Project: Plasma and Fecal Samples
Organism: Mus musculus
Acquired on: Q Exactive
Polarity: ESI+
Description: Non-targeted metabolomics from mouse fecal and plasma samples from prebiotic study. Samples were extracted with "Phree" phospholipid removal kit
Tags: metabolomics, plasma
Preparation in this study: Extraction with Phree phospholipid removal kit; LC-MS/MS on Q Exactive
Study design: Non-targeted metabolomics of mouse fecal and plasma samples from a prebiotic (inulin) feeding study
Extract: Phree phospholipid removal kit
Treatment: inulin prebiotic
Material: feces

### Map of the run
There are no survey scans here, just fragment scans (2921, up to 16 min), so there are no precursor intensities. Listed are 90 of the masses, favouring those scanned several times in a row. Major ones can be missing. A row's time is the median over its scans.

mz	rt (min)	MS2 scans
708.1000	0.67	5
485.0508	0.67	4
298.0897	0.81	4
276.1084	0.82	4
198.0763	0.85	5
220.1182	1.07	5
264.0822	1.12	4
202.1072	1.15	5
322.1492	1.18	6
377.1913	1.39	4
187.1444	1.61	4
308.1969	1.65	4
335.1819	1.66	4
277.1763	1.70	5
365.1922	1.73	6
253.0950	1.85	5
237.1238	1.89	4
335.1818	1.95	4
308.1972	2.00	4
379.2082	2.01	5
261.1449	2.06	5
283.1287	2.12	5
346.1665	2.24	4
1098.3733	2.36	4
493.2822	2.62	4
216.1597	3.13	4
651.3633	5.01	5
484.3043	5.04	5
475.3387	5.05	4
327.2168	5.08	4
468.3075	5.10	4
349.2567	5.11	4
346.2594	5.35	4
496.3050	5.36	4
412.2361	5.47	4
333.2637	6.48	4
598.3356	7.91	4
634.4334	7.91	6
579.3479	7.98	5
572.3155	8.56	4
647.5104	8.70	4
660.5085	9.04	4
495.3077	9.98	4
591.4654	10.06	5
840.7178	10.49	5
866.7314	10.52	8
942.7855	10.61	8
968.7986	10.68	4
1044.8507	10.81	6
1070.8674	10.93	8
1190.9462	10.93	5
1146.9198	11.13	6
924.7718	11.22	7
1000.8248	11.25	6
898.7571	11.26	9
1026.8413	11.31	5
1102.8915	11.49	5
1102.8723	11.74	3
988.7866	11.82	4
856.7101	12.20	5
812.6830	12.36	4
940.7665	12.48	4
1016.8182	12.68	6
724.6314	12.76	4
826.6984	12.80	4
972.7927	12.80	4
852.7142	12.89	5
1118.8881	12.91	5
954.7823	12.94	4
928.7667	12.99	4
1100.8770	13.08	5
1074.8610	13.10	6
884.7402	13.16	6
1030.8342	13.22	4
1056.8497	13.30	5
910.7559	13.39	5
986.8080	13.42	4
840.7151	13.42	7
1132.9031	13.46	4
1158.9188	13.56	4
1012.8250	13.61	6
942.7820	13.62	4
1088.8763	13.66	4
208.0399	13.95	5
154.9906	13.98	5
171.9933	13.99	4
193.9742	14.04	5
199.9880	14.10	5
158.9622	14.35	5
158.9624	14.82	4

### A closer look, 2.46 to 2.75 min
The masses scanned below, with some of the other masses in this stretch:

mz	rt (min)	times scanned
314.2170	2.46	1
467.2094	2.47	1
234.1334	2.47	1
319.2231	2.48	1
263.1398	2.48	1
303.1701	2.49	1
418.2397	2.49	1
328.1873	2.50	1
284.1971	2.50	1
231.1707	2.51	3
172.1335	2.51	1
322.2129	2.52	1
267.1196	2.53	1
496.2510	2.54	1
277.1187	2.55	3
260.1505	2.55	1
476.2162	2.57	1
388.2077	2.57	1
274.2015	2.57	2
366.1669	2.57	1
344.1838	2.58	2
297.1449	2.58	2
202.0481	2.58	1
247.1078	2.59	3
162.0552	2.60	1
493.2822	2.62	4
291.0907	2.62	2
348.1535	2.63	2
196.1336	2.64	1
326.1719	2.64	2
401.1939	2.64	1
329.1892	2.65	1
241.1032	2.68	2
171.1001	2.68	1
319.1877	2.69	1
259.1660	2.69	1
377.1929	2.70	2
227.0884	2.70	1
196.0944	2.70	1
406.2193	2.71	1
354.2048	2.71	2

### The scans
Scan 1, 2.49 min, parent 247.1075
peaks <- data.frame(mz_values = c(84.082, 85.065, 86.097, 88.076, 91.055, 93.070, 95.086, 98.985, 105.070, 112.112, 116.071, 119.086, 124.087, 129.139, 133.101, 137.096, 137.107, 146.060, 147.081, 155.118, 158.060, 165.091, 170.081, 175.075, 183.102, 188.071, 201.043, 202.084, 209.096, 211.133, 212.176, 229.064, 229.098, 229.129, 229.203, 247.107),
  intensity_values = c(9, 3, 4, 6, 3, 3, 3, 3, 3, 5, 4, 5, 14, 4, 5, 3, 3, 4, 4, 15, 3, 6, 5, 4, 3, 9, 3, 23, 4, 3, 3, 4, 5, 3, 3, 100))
Tentative composition C13H15N2O3+.

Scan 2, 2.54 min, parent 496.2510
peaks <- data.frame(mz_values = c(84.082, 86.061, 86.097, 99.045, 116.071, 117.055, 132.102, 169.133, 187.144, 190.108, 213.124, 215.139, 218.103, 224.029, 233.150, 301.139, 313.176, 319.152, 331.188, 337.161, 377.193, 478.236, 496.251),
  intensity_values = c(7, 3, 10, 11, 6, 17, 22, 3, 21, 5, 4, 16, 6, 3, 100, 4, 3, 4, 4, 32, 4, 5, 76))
Small ions: 132.102 C6H14NO2+, 117.055 C5H9O3+, 116.071 C5H10NO2+, 99.045 C5H7O2+, 86.097 C5H12N+, 84.082 C5H10N+. Candidate ion formulas, none certain: C20H38N3O11+ 0.37.

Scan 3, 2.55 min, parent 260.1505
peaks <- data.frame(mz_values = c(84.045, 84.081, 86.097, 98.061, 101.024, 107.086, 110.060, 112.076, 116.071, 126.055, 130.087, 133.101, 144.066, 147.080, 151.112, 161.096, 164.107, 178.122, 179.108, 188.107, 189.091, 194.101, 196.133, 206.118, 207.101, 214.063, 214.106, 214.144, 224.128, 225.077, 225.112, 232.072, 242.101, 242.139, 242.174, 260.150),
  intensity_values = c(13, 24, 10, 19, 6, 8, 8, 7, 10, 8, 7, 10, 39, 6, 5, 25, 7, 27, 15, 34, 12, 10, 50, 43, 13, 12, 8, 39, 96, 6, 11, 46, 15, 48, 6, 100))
Tentative composition C12H22NO5+.
Peaks:
- m/z 84.045 C4H6NO+
- m/z 84.081 C5H10N+
- m/z 86.097 C5H12N+
- m/z 98.061 C5H8NO+
- m/z 101.024 C4H5O3+
- m/z 107.086 C8H11+
- m/z 110.060 C6H8NO+
- m/z 112.076 C6H10NO+
- m/z 116.071 C5H10NO2+
- m/z 126.055 C6H8NO2+
- m/z 130.087 C6H12NO2+
- m/z 133.101 C10H13+
- m/z 144.066 C6H10NO3+
- m/z 147.080 C10H11O+
- m/z 151.112 C10H15O+
- m/z 161.096 C11H13O+
- m/z 164.107 C10H14NO+
- m/z 178.122 C11H16NO+
- m/z 179.108 C11H15O2+
- m/z 188.107 C12H14NO+
- m/z 189.091 C12H13O2+
- m/z 196.133 C11H18NO2+ (CH2O2 + H2O lost)
- m/z 206.118 C12H16NO2+ (3 H2O lost)
- m/z 207.101 C12H15O3+ (2 H2O + NH3 lost)
- m/z 214.144 C11H20NO3+ (CH2O2 lost)
- m/z 224.128 C12H18NO3+ (2 H2O lost)
- m/z 225.112 C12H17O4+ (H2O + NH3 lost)
- m/z 242.139 C12H20NO4+ (H2O lost)
- m/z 260.150 C12H22NO5+ (precursor)

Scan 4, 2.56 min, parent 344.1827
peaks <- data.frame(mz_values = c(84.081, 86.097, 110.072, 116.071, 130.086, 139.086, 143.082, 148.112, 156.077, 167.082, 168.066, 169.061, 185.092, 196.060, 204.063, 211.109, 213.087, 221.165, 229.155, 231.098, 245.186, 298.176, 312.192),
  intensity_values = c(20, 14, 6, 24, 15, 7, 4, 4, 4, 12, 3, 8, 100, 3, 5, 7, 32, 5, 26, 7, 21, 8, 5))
C15H26N3O6+; most likely C15H25N3O6 as [M+H]+. No structure assigned.
Peaks:
- m/z 84.081 C5H10N+
- m/z 86.097 C5H12N+
- m/z 110.072 C5H8N3+
- m/z 116.071 C5H10NO2+
- m/z 130.086 C6H12NO2+
- m/z 139.086 C7H11N2O+
- m/z 143.082 C6H11N2O2+
- m/z 167.082 C8H11N2O2+
- m/z 169.061 C7H9N2O3+
- m/z 185.092 C8H13N2O3+
- m/z 211.109 C10H15N2O3+
- m/z 213.087 C9H13N2O4+
- m/z 221.165 C13H21N2O+
- m/z 229.155 C11H21N2O3+
- m/z 231.098 C9H15N2O5+
- m/z 245.186 C12H25N2O3+ (C3HNO3 lost)
- m/z 298.176 C14H24N3O4+ (CH2O2 lost)

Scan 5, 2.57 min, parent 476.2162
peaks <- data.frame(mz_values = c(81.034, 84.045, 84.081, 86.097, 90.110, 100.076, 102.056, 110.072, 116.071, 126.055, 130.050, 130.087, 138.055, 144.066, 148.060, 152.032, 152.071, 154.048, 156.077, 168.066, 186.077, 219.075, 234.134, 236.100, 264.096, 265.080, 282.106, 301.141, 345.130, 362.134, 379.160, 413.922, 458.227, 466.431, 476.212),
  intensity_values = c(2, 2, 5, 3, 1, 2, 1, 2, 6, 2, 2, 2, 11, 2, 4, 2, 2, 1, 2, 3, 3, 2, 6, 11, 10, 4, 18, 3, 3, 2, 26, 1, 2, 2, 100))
Small ions: 168.066 C8H10NO3+, 152.071 C8H10NO2+, 144.066 C6H10NO3+, 130.087 C6H12NO2+, 130.050 C5H8NO3+, 126.055 C6H8NO2+, 116.071 C5H10NO2+, 100.076 C5H10NO+, 86.097 C5H12N+, 84.081 C5H10N+, 84.045 C4H6NO+, 81.034 C5H5O+.

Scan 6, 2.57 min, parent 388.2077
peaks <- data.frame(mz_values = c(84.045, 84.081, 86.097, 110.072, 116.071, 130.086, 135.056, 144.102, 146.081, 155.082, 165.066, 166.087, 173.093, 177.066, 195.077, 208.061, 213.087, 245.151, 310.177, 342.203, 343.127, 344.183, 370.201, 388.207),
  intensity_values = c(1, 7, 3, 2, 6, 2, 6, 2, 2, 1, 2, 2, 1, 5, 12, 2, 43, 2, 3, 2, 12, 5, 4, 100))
Tentative composition C17H30N3O7+. Another ion of the same compound would help confirm this.
Peaks:
- m/z 84.081 C5H10N+
- m/z 86.097 C5H12N+
- m/z 110.072 C5H8N3+
- m/z 116.071 C5H10NO2+
- m/z 130.086 C6H12NO2+
- m/z 135.056 C7H7N2O+
- m/z 146.081 C6H12NO3+
- m/z 165.066 C8H9N2O2+
- m/z 166.087 C9H12NO2+
- m/z 177.066 C9H9N2O2+
- m/z 195.077 C9H11N2O3+
- m/z 213.087 C9H13N2O4+
- m/z 245.151 C11H21N2O4+
- m/z 310.177 C15H24N3O4+ (C2H6O3 lost)
- m/z 344.183 C15H26N3O6+ (C2H4O lost)
- m/z 388.207 C17H30N3O7+ (precursor)

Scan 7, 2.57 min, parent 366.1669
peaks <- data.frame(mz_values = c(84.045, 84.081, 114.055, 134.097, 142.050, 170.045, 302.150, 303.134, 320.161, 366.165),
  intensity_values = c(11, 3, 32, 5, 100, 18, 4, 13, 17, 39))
Comes out with scan 4, and together they fit one molecule, C15H25N3O6, as [M+H]+ there and [M+Na]+ here. From this scan alone: Candidate ion formulas, none certain: C17H24N3O6+ 0.62. The first would be C17H23N3O6 as [M+H]+. Under C17H24N3O6+: assigned product ions: 320.161 C16H22N3O4+, 303.134 C16H19N2O4+, 170.045 C7H8NO4+, 142.050 C6H8NO3+, 134.097 C9H12N+, 114.055 C5H8NO2+, 84.045 C4H6NO+.

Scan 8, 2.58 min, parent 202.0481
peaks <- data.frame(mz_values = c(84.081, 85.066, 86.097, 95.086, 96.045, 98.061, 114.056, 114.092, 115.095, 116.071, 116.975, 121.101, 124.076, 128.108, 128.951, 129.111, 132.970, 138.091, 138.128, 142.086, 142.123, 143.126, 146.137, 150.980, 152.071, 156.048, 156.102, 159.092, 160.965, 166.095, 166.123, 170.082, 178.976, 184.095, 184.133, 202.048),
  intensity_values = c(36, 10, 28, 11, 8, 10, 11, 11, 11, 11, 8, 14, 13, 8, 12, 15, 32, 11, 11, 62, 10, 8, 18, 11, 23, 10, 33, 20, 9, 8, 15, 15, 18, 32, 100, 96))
Tentative composition C9H9NNaO3+. Another ion of the same compound would help confirm this. Much of the strong signal is not assigned to this ion.

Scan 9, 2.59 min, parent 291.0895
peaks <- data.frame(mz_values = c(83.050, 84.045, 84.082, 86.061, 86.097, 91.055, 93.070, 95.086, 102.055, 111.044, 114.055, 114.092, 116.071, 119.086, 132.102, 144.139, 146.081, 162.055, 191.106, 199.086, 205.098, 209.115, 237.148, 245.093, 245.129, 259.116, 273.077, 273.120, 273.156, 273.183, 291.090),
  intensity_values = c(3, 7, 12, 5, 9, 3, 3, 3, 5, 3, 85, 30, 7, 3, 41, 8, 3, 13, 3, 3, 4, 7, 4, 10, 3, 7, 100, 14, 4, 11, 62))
Small ions: 86.097 C5H12N+, 84.082 C5H10N+, 84.045 C4H6NO+.

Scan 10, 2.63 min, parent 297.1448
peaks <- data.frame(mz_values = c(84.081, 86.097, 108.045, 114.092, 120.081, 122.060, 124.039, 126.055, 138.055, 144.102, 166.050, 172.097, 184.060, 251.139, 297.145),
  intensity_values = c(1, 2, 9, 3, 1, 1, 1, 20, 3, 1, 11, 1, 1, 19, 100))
C14H21N2O5+; most likely C14H20N2O5 as [M+H]+. No structure assigned.
Peaks:
- m/z 84.081 C5H10N+
- m/z 86.097 C5H12N+
- m/z 108.045 C6H6NO+
- m/z 114.092 C6H12NO+
- m/z 120.081 C8H10N+
- m/z 122.060 C7H8NO+
- m/z 124.039 C6H6NO2+
- m/z 126.055 C6H8NO2+
- m/z 138.055 C7H8NO2+
- m/z 144.102 C7H14NO2+
- m/z 166.050 C8H8NO3+
- m/z 184.060 C8H10NO4+
- m/z 251.139 C13H19N2O3+ (CH2O2 lost)
- m/z 297.145 C14H21N2O5+ (precursor)

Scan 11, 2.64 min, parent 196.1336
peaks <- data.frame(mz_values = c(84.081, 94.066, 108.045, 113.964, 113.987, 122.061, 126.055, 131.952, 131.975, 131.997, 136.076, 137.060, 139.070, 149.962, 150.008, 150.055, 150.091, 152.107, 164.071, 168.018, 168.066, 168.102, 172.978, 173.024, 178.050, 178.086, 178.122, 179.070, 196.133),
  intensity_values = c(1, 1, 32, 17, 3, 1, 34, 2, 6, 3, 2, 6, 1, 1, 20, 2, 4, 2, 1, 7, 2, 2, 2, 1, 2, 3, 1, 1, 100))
Ion formula C11H18NO2+; adduct and structure open. This scan alone may not settle the call.
Peaks:
- m/z 84.081 C5H10N+
- m/z 108.045 C6H6NO+ (C5H12O lost)
- m/z 126.055 C6H8NO2+ (C5H10 lost)
- m/z 136.076 C8H10NO+ (C3H8O lost)
- m/z 137.060 C8H9O2+ (C3H9N lost)
- m/z 150.091 C9H12NO+ (C2H6O lost)
- m/z 152.107 C9H14NO+ (C2H4O lost)
- m/z 168.102 C9H14NO2+ (C2H4 lost)
- m/z 196.133 C11H18NO2+ (precursor)

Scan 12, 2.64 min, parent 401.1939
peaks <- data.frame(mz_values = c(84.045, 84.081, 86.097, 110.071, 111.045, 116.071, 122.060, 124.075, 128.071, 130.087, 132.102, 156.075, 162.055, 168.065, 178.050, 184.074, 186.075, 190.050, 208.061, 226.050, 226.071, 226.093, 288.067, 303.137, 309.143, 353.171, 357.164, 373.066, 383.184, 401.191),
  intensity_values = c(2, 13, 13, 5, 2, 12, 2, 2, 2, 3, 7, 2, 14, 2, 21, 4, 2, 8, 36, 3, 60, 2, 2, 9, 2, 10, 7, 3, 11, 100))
Neutral losses: H2O to 383.184. Small ions: 130.087 C6H12NO2+, 116.071 C5H10NO2+, 110.071 C5H8N3+, 86.097 C5H12N+, 84.081 C5H10N+.

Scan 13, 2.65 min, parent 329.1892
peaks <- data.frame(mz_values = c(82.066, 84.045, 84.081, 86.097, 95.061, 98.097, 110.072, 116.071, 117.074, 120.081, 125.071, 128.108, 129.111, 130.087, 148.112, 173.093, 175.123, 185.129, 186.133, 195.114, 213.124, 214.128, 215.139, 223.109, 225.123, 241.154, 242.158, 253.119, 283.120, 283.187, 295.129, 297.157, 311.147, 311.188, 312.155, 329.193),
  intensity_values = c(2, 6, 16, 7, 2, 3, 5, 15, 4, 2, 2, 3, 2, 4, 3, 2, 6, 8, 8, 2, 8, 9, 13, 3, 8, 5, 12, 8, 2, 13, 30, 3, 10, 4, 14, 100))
Small ions: 148.112 C10H14N+, 130.087 C6H12NO2+, 128.108 C7H14NO+, 125.071 C6H9N2O+, 120.081 C8H10N+, 116.071 C5H10NO2+, 98.097 C6H12N+, 95.061 C5H7N2+, 86.097 C5H12N+, 84.081 C5H10N+, 84.045 C4H6NO+, 82.066 C5H8N+.

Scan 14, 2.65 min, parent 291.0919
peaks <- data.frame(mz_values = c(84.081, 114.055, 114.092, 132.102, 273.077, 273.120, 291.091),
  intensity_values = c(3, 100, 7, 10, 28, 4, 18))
No annotation.

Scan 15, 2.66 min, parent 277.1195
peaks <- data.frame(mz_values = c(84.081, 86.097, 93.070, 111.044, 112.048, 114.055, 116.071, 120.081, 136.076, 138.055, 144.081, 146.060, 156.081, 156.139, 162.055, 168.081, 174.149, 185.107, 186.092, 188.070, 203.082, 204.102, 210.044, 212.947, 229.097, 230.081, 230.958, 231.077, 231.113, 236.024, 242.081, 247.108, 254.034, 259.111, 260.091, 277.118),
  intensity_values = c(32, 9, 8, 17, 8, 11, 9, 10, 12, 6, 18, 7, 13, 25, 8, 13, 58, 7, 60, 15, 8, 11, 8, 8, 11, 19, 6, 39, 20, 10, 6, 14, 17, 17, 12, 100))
Likely calcium adduct ion: CaC8H21N4O4+.

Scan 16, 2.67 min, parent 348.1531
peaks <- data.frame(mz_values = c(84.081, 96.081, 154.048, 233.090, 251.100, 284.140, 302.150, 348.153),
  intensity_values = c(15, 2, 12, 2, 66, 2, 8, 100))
C15H23N3NaO5+; most likely C15H23N3O5 as [M+Na]+. No structure assigned.
Possible structures for C15H23N3O5 [M+Na]+ (probability):
- O=C(O)C1CCCN1C(=O)C1CCCN1C(=O)C1CC(O)CN1 0.20
- CC(=O)NC(C)C(=O)N1CCCC1C(=O)N1CCCC1C(=O)O (in silico) 0.09
- none of these 0.71
Peaks:
- m/z 84.081 C5H10N+
- m/z 154.048 C5H9NNaO3+
- m/z 251.100 C10H16N2NaO4+ (C5H7NO lost)
- m/z 348.153 C15H23N3NaO5+ (precursor)

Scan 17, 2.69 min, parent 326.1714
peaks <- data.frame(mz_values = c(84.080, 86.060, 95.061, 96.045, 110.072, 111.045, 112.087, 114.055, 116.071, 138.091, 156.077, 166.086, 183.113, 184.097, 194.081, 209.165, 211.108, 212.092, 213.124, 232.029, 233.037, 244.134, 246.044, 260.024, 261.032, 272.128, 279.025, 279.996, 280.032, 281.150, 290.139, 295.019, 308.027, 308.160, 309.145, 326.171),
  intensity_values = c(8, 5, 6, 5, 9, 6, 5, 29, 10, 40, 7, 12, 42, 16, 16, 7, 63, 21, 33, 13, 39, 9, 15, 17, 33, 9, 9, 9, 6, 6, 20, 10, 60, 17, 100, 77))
Appears at about the same time as scan 16, and the two masses fit one molecule, C15H23N3O5, as [M+Na]+ there and [M+H]+ here. So this ion is probably C15H24N3O5+.
Peaks:
- m/z 84.080 C5H10N+
- m/z 86.060 C4H8NO+
- m/z 95.061 C5H7N2+
- m/z 96.045 C5H6NO+
- m/z 110.072 C5H8N3+
- m/z 111.045 C6H7O2+
- m/z 112.087 C5H10N3+
- m/z 114.055 C5H8NO2+
- m/z 116.071 C5H10NO2+
- m/z 138.091 C8H12NO+
- m/z 156.077 C6H10N3O2+
- m/z 166.086 C9H12NO2+
- m/z 183.113 C9H15N2O2+
- m/z 184.097 C9H14NO3+
- m/z 194.081 C10H12NO3+
- m/z 209.165 C12H21N2O+
- m/z 211.108 C10H15N2O3+
- m/z 212.092 C10H14NO4+
- m/z 213.124 C10H17N2O3+
- m/z 281.150 C14H21N2O4+ (CH3NO lost)
- m/z 308.160 C15H22N3O4+ (H2O lost)
- m/z 309.145 C15H21N2O5+ (NH3 lost)
- m/z 326.171 C15H24N3O5+ (precursor)

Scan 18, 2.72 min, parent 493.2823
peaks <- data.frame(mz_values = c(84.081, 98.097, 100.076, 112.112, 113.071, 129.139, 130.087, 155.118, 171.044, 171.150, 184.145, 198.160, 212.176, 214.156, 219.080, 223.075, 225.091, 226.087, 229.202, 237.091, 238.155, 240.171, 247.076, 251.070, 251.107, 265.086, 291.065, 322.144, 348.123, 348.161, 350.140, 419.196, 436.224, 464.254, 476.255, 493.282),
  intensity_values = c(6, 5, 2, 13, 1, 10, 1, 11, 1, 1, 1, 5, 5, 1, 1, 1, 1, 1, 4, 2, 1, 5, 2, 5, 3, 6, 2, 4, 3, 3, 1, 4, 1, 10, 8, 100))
Tentatively O=C1C2c3cc(ccc3OC2c2ccc(O)cc2)C2CC(O)=NCCCN1CCCCNCCCN2 or a related isomer (C28H36N4O4, [M+H]+). Class: 2-arylbenzofuran flavonoids.
Possible structures for C28H36N4O4 [M+H]+ (probability):
- O=C1C2c3cc(ccc3OC2c2ccc(O)cc2)C2CC(O)=NCCCN1CCCCNCCCN2 0.42
- O=C1CC2NCCCNCCCCN(CCCN1)C(=O)C1c3c(cccc32)OC1c1ccc(O)cc1 0.13
- O=C1CC2NCCCNCCCCN(CCCN1)C(=O)C=Cc1ccc(O)c(c1)Oc1ccc2cc1 0.06
- none of these 0.39
Peaks:
- m/z 84.081 C5H10N+
- m/z 98.097 C6H12N+
- m/z 100.076 C5H10NO+
- m/z 112.112 C7H14N+
- m/z 113.071 C5H9N2O+
- m/z 129.139 C7H17N2+
- m/z 130.087 C6H12NO2+
- m/z 155.118 C8H15N2O+
- m/z 171.044 C11H7O2+
- m/z 171.150 C9H19N2O+
- m/z 184.145 C9H18N3O+
- m/z 198.160 C10H20N3O+
- m/z 212.176 C11H22N3O+
- m/z 214.156 C10H20N3O2+
- m/z 219.080 C16H11O+
- m/z 223.075 C15H11O2+
- m/z 225.091 C15H13O2+
- m/z 226.087 C14H12NO2+
- m/z 229.202 C11H25N4O+
- m/z 237.091 C16H13O2+
- m/z 238.155 C12H20N3O2+
- m/z 240.171 C12H22N3O2+
- m/z 247.076 C17H11O2+
- m/z 251.070 C16H11O3+
- m/z 251.107 C17H15O2+
- m/z 265.086 C17H13O3+
- m/z 291.065 C18H11O4+
- m/z 322.144 C20H20NO3+
- m/z 348.123 C21H18NO4+
- m/z 348.161 C22H22NO3+
- m/z 350.140 C21H20NO4+
- m/z 419.196 C25H27N2O4+ (C3H10N2 lost)
- m/z 436.224 C25H30N3O4+ (C3H7N lost)
- m/z 464.254 C27H34N3O4+ (CH3N lost)
- m/z 476.255 C28H34N3O4+ (NH3 lost)
- m/z 493.282 C28H37N4O4+ (precursor)

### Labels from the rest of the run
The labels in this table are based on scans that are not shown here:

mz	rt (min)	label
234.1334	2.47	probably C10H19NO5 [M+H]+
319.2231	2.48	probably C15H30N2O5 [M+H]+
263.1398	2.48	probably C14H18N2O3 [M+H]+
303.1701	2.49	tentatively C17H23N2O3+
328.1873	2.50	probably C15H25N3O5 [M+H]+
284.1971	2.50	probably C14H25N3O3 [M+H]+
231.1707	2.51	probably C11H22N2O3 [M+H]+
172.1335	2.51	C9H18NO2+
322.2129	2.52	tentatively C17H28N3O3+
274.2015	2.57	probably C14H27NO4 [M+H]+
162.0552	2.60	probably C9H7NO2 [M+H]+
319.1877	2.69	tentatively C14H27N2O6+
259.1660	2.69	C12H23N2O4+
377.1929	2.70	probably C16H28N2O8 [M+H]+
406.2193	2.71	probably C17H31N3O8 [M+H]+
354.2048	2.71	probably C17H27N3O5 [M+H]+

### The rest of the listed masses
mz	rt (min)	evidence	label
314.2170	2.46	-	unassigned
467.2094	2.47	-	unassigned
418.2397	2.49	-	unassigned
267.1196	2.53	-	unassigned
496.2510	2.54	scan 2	unassigned
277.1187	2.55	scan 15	probably a calcium adduct ion
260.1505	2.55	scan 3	tentatively C12H22NO5+
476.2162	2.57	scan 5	unassigned
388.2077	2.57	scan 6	tentatively C17H30N3O7+
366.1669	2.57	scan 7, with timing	probably [M+Na]+ of the molecule that gives 344.1838 (C15H25N3O6)
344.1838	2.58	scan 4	probably C15H25N3O6 [M+H]+
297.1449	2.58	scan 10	probably C14H20N2O5 [M+H]+
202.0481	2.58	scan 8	tentatively C9H9NNaO3+ (the spectrum may be mixed)
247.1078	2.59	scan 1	tentatively C13H15N2O3+
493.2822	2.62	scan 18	tentatively O=C1C2c3cc(ccc3OC2c2ccc(O)cc2)C2CC(O)=NCCCN1CCCCNCCCN2 or an isomer, C28H36N4O4 [M+H]+
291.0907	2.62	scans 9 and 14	unassigned
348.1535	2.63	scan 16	probably C15H23N3O5 [M+Na]+
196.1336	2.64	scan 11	probably C11H18NO2+
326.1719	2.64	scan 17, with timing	probably [M+H]+ of the molecule that gives 348.1535 (C15H23N3O5)
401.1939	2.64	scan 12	unassigned
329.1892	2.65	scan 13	unassigned
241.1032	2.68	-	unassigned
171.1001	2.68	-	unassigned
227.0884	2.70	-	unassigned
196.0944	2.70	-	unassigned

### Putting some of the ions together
- At 2.58 min, 2 masses probably come from one molecule, C15H25N3O6: 344.1838 [M+H]+ and 366.1669 [M+Na]+.
- At 2.63 min, 2 masses probably come from one molecule, C15H23N3O5: 348.1535 [M+Na]+ and 326.1719 [M+H]+.